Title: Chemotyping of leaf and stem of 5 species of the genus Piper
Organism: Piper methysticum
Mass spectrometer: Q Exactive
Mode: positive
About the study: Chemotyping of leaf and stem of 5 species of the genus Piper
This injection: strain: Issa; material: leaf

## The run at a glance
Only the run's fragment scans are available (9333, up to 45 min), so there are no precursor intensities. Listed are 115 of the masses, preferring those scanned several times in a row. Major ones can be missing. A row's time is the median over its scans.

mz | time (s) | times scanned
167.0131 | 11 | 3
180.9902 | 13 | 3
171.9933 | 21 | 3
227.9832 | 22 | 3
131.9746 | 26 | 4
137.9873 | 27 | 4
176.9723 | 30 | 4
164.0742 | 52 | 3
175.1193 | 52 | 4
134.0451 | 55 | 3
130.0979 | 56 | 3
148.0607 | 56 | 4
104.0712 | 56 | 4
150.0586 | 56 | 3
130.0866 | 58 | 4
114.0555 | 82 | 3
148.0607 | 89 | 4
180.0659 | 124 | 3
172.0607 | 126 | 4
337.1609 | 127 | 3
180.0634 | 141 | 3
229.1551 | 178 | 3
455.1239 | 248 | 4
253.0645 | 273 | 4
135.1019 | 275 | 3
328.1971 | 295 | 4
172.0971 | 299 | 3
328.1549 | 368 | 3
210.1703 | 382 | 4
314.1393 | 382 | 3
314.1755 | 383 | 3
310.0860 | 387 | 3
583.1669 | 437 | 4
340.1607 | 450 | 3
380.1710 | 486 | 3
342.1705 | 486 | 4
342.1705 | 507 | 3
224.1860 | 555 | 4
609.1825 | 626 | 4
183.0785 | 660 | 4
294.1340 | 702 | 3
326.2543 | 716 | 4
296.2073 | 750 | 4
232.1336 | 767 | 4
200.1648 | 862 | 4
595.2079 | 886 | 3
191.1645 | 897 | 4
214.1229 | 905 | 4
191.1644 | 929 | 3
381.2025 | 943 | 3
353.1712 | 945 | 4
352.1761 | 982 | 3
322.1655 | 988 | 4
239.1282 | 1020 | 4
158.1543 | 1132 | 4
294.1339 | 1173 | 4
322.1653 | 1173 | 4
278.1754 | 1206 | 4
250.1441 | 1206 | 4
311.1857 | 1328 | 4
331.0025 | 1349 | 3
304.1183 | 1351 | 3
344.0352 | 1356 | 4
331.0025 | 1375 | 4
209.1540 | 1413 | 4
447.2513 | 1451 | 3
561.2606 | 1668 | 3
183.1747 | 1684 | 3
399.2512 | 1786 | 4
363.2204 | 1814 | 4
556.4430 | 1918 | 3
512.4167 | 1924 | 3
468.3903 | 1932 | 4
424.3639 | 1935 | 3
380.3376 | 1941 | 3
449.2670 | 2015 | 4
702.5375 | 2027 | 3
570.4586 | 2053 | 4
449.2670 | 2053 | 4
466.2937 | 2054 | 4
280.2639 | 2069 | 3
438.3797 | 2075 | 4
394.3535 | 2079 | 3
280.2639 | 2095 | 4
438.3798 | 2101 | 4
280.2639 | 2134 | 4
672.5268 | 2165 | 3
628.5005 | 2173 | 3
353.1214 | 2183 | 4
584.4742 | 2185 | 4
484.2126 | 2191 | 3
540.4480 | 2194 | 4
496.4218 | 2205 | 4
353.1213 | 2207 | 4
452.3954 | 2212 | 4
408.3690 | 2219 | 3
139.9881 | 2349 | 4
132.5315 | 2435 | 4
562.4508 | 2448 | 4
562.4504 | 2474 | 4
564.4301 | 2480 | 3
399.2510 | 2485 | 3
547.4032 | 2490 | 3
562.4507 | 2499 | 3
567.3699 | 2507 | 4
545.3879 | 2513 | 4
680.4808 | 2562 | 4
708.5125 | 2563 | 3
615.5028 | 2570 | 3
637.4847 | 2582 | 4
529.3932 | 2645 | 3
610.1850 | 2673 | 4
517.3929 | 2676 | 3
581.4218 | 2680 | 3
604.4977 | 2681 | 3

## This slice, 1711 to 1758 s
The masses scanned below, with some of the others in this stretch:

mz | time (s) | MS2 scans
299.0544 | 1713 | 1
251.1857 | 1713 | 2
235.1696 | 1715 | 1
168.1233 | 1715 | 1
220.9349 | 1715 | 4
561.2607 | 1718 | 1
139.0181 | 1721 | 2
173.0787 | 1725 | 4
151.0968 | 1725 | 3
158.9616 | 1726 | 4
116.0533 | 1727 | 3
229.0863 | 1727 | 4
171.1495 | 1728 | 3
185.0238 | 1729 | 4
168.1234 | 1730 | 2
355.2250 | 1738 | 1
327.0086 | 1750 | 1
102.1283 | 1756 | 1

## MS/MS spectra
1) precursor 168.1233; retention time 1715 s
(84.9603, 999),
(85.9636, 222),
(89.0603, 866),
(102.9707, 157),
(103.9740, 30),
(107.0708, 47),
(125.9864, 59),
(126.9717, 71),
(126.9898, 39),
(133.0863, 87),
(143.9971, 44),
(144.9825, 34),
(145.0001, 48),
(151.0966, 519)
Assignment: C6H18NO4+; most likely C6H14O4 as [M+NH4]+. No structure assigned. Confidence 1.00. Likely class: Organooxygen compounds.
Ranked candidates for C6H14O4 [M+NH4]+: Triethylene glycol, OCCOCCOCCO: 0.53; not listed: 0.47
Annotated peaks: 89.0603 = C4H9O2+; 107.0708 = C4H11O3+ (C2H7NO lost); 133.0863 = C6H13O3+ (H2O + NH3 lost); 151.0966 = C6H15O4+ (NH3 lost)

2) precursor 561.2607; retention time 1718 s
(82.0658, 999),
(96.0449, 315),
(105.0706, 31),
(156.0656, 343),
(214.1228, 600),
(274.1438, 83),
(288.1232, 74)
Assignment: Best ion formula, uncertain: C32H37N2O7+. Confidence 0.53.
Annotated peaks: 82.0658 = C5H8N+; 96.0449 = C5H6NO+; 156.0656 = C7H10NO3+; 214.1228 = C14H16NO+; 274.1438 = C16H20NO3+; 288.1232 = C16H18NO4+

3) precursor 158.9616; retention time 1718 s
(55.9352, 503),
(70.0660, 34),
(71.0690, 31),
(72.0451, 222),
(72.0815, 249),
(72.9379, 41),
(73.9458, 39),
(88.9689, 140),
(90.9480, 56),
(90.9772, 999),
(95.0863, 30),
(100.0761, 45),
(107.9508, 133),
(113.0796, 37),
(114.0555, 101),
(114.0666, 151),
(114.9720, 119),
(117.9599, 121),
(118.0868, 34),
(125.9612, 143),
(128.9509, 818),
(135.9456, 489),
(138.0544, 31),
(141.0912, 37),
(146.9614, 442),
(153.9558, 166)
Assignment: Likely salt cluster ion. Confidence 0.80.

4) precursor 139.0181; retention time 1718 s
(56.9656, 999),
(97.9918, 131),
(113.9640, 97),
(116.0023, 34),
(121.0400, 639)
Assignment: Likely calcium adduct ion: CaC4H7N2O+. Confidence 0.92.

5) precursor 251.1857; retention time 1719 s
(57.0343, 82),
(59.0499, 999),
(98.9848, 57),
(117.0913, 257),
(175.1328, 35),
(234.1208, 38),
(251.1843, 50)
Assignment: Tentatively Tetrapropylene glycol, CC(O)COC(C)COC(C)COC(C)CO or a related isomer (C12H26O5, [M+H]+). Confidence 0.52. Likely class: Organooxygen compounds.
Ranked candidates for C12H26O5 [M+H]+: Tetrapropylene glycol, CC(O)COC(C)COC(C)COC(C)CO: 0.47; CC(O)COCC(C)OC(C)COCC(C)O: 0.07; 1-[2-[2-(2-hydroxypropoxy)propoxy]propoxy]propan-2-ol, CC(O)COCC(C)OCC(C)OCC(C)O: 0.06; 3-[3-[3-(3-hydroxypropoxy)propoxy]propoxy]propan-1-ol, OCCCOCCCOCCCOCCCO: 0.04; not listed: 0.36
Annotated peaks: 57.0343 = C3H5O+; 59.0499 = C3H7O+ (C9H20O4 lost); 117.0913 = C6H13O2+ (C6H14O3 lost); 251.1843 = C12H27O5+ precursor

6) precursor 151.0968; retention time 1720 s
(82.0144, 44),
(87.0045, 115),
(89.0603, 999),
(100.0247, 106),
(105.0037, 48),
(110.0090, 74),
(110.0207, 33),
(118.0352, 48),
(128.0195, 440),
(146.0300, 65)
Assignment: [M+H]+ of C6H14O4, probably Triethylene glycol, OCCOCCOCCO. Confidence 0.80. Likely class: Organooxygen compounds.
Ranked candidates for C6H14O4 [M+H]+: Triethylene glycol, OCCOCCOCCO: 0.80; not listed: 0.20
Annotated peaks: 89.0603 = C4H9O2+ from *CCOCCO

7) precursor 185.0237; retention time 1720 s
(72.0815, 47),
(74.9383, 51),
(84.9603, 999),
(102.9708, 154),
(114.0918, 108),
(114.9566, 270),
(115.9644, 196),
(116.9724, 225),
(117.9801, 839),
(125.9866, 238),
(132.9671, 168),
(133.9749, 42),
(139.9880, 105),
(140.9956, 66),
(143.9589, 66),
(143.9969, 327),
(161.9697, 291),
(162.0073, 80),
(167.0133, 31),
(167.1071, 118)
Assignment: Likely inorganic or metal-containing ion. Confidence 0.80.

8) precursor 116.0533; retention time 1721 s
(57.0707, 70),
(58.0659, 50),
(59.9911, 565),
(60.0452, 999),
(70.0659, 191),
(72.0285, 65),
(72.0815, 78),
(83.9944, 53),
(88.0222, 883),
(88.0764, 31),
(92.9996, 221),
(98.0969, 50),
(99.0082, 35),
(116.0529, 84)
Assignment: Ion formula C5H10NS+; adduct and structure open. Confidence 0.97.
Annotated peaks: 57.0707 = C4H9+ (CHNS lost); 58.0659 = C3H8N+ (C2H2S lost); 59.9911 = CH2NS+ (C4H8 lost); 70.0659 = C4H8N+ (CH2S lost); 72.0815 = C4H10N+ (CS lost); 88.0222 = C3H6NS+ (C2H4 lost); 116.0529 = C5H10NS+ precursor

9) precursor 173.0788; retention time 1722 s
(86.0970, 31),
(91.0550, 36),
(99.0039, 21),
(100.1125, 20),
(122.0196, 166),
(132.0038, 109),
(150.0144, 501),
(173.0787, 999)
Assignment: Ion formula C6H14NaO4+; adduct and structure open. Another ion of the same compound would help confirm this.

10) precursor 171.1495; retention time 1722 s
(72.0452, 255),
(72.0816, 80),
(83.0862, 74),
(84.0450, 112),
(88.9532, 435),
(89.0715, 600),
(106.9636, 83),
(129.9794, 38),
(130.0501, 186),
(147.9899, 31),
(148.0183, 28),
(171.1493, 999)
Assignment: [M+H]+ of C9H18N2O; best candidate, uncertain: 3-Cyclohexyl-1,1-dimethylurea, CN(C)C(=O)NC1CCCCC1. Confidence 0.54.
Ranked candidates for C9H18N2O [M+H]+: 3-Cyclohexyl-1,1-dimethylurea, CN(C)C(=O)NC1CCCCC1: 0.54; not listed: 0.46
Annotated peaks: 72.0452 = C3H6NO+ (C6H13N lost); 72.0816 = C4H10N+ (C5H9NO lost); 83.0862 = C6H11+ (C3H8N2O lost); 84.0450 = C4H6NO+ (C5H13N lost); 89.0715 = C3H9N2O+ (C6H10 lost); 171.1493 = C9H19N2O+ precursor

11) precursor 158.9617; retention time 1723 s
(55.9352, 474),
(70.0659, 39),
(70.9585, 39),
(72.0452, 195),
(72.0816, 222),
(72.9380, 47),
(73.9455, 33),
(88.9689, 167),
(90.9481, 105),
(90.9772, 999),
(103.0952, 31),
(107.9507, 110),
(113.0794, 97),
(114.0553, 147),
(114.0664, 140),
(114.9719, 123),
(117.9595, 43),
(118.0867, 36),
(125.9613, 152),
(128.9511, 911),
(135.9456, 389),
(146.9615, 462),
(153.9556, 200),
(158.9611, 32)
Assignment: Likely salt cluster ion. Confidence 0.80.

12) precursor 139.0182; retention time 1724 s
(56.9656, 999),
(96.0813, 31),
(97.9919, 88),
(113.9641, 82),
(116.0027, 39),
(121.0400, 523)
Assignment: Likely calcium adduct ion: CaC4H7N2O+. Confidence 0.92.

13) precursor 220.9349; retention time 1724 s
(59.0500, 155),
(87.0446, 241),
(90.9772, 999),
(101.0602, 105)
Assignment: No formula scored well. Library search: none.

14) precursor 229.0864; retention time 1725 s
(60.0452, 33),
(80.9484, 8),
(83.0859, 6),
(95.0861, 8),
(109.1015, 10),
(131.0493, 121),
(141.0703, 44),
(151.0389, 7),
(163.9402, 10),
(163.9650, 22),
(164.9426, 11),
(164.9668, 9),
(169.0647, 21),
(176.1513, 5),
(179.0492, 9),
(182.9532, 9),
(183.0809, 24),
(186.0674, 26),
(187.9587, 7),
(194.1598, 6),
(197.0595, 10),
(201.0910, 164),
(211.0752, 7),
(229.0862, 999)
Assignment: [M+H]+ of C14H12O3; best candidate, uncertain: Desmethoxyyangonin, COc1cc(C=Cc2ccccc2)oc(=O)c1. Confidence 0.55. Likely class: Kavalactones.
Ranked candidates for C14H12O3 [M+H]+: Desmethoxyyangonin, COc1cc(C=Cc2ccccc2)oc(=O)c1: 0.55; not listed: 0.45
Annotated peaks: 131.0493 = C9H7O+ (C5H6O2 lost); 141.0703 = C11H9+ (C3H4O3 lost); 151.0389 = C8H7O3+ (C6H6 lost); 169.0647 = C12H9O+ (C2H4O2 lost); 179.0492 = C13H7O+; 183.0809 = C13H11O+ (CH2O2 lost); 186.0674 = C12H10O2+•; 197.0595 = C13H9O2+ (CH4O lost); 201.0910 = C13H13O2+ (CO lost); 211.0752 = C14H11O2+ (H2O lost); 229.0862 = C14H13O3+ precursor

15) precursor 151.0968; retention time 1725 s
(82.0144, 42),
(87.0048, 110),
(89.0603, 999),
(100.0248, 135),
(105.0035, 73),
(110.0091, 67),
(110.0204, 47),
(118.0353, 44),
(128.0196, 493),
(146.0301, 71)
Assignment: [M+H]+ of C6H14O4, probably Triethylene glycol, OCCOCCOCCO. Confidence 0.80. Likely class: Organooxygen compounds.
Ranked candidates for C6H14O4 [M+H]+: Triethylene glycol, OCCOCCOCCO: 0.80; not listed: 0.20
Annotated peaks: 89.0603 = C4H9O2+ from *CCOCCO

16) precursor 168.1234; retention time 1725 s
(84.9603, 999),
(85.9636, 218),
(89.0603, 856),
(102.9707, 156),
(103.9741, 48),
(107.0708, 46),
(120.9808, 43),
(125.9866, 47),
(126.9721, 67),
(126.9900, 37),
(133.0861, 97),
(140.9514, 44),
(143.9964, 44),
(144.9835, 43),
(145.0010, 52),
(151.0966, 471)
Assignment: C6H18NO4+; most likely C6H14O4 as [M+NH4]+. No structure assigned. Some main peaks are unassigned, so the spectrum may be mixed.

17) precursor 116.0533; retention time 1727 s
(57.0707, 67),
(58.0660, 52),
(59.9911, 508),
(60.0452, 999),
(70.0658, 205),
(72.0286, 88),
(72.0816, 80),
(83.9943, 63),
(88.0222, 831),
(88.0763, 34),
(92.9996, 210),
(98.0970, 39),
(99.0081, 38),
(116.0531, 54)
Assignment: Ion formula C5H10NS+; adduct and structure open. Confidence 0.97.
Annotated peaks: 57.0707 = C4H9+ (CHNS lost); 58.0660 = C3H8N+ (C2H2S lost); 59.9911 = CH2NS+ (C4H8 lost); 70.0658 = C4H8N+ (CH2S lost); 72.0816 = C4H10N+ (CS lost); 88.0222 = C3H6NS+ (C2H4 lost); 116.0531 = C5H10NS+ precursor

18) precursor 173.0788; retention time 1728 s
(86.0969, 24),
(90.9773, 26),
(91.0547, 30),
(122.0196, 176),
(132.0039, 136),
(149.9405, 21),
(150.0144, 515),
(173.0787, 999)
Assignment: Ion formula C6H14NaO4+; adduct and structure open. Another ion of the same compound would help confirm this.

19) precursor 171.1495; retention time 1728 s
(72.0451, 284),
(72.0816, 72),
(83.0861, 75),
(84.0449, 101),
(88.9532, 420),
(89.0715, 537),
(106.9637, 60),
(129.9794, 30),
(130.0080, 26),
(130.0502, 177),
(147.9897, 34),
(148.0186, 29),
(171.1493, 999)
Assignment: [M+H]+ of C9H18N2O; best candidate, uncertain: 3-Cyclohexyl-1,1-dimethylurea, CN(C)C(=O)NC1CCCCC1. Confidence 0.54.
Ranked candidates for C9H18N2O [M+H]+: 3-Cyclohexyl-1,1-dimethylurea, CN(C)C(=O)NC1CCCCC1: 0.54; not listed: 0.46
Annotated peaks: 72.0451 = C3H6NO+ (C6H13N lost); 72.0816 = C4H10N+ (C5H9NO lost); 83.0861 = C6H11+ (C3H8N2O lost); 84.0449 = C4H6NO+ (C5H13N lost); 89.0715 = C3H9N2O+ (C6H10 lost); 171.1493 = C9H19N2O+ precursor

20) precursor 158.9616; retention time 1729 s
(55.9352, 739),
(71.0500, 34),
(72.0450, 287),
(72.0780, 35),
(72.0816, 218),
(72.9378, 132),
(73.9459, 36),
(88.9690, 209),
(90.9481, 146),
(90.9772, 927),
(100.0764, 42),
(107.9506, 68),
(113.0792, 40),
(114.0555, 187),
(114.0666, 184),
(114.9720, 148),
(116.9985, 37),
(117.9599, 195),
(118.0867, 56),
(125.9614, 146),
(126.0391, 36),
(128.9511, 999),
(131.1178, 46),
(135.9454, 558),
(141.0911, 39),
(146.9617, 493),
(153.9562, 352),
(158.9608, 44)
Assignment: Likely salt cluster ion. Confidence 0.80.

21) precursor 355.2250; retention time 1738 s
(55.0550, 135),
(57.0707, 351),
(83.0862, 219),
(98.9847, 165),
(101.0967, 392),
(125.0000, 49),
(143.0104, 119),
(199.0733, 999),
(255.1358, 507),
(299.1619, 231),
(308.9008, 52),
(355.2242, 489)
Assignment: C16H36O6P+; most likely C16H35O6P as [M+H]+. No structure assigned. Confidence 0.97. Likely class: Organic phosphoric acids and derivatives.
Ranked candidates for C16H35O6P [M+H]+: CCCCOCCOP(=O)(OCCCC)OCCOCCCC (in silico): 0.22; not listed: 0.78
Annotated peaks: 55.0550 = C4H7+; 57.0707 = C4H9+; 83.0862 = C6H11+; 98.9847 = H4O4P+; 101.0967 = C6H13O+; 125.0000 = C2H6O4P+; 143.0104 = C2H8O5P+; 199.0733 = C6H16O5P+ (C10H20O lost); 255.1358 = C10H24O5P+ (C6H12O lost); 299.1619 = C12H28O6P+ (C4H8 lost); 355.2242 = C16H36O6P+ precursor

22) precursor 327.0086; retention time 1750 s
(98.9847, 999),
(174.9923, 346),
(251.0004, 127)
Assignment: Best ion formula, uncertain: C9H19Cl3O4P+.

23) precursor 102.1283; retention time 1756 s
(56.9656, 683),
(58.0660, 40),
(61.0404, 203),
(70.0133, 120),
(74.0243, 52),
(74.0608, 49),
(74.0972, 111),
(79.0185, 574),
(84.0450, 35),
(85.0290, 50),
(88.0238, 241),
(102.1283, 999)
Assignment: Best ion formula, uncertain: C6H16N+. This spectrum alone may not be enough to confirm it. Some main peaks are unassigned, so the spectrum may be mixed.

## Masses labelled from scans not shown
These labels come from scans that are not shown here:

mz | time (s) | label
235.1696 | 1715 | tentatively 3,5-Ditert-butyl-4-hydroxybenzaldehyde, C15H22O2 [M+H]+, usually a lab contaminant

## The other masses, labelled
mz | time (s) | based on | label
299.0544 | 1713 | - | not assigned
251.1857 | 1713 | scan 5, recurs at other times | tentatively Tetrapropylene glycol or an isomer, C12H26O5 [M+H]+, usually a lab contaminant (perhaps background, or a peak's tail)
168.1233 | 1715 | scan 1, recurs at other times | probably C6H14O4 [M+NH4]+ (perhaps background, or a peak's tail)
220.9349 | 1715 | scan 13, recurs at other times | not assigned (perhaps background, or a peak's tail)
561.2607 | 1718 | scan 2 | tentatively C32H37N2O7+
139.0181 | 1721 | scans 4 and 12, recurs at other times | probably a calcium adduct ion (perhaps background, or a peak's tail)
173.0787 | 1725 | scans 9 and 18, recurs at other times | probably C6H14NaO4+ (perhaps background, or a peak's tail)
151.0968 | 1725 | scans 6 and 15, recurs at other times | likely Triethylene glycol, C6H14O4 [M+H]+, usually a lab contaminant (perhaps background, or a peak's tail)
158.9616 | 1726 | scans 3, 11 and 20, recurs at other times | probably a salt cluster ion (perhaps background, or a peak's tail)
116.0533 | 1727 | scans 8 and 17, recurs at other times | C5H10NS+ (perhaps background, or a peak's tail)
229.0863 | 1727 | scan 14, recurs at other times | tentatively Desmethoxyyangonin, C14H12O3 [M+H]+ (perhaps background, or a peak's tail)
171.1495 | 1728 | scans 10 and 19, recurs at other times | tentatively 3-Cyclohexyl-1,1-dimethylurea, C9H18N2O [M+H]+ (perhaps background, or a peak's tail)
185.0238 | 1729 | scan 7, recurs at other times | probably an inorganic or metal-containing ion (perhaps background, or a peak's tail)
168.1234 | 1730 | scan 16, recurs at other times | probably C6H14O4 [M+NH4]+ (the spectrum may be mixed) (perhaps background, or a peak's tail)
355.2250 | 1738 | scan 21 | probably C16H35O6P [M+H]+
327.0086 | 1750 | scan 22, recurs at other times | tentatively C9H19Cl3O4P+ (perhaps background, or a peak's tail)
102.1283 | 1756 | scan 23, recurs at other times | tentatively C6H16N+ (the spectrum may be mixed) (perhaps background, or a peak's tail)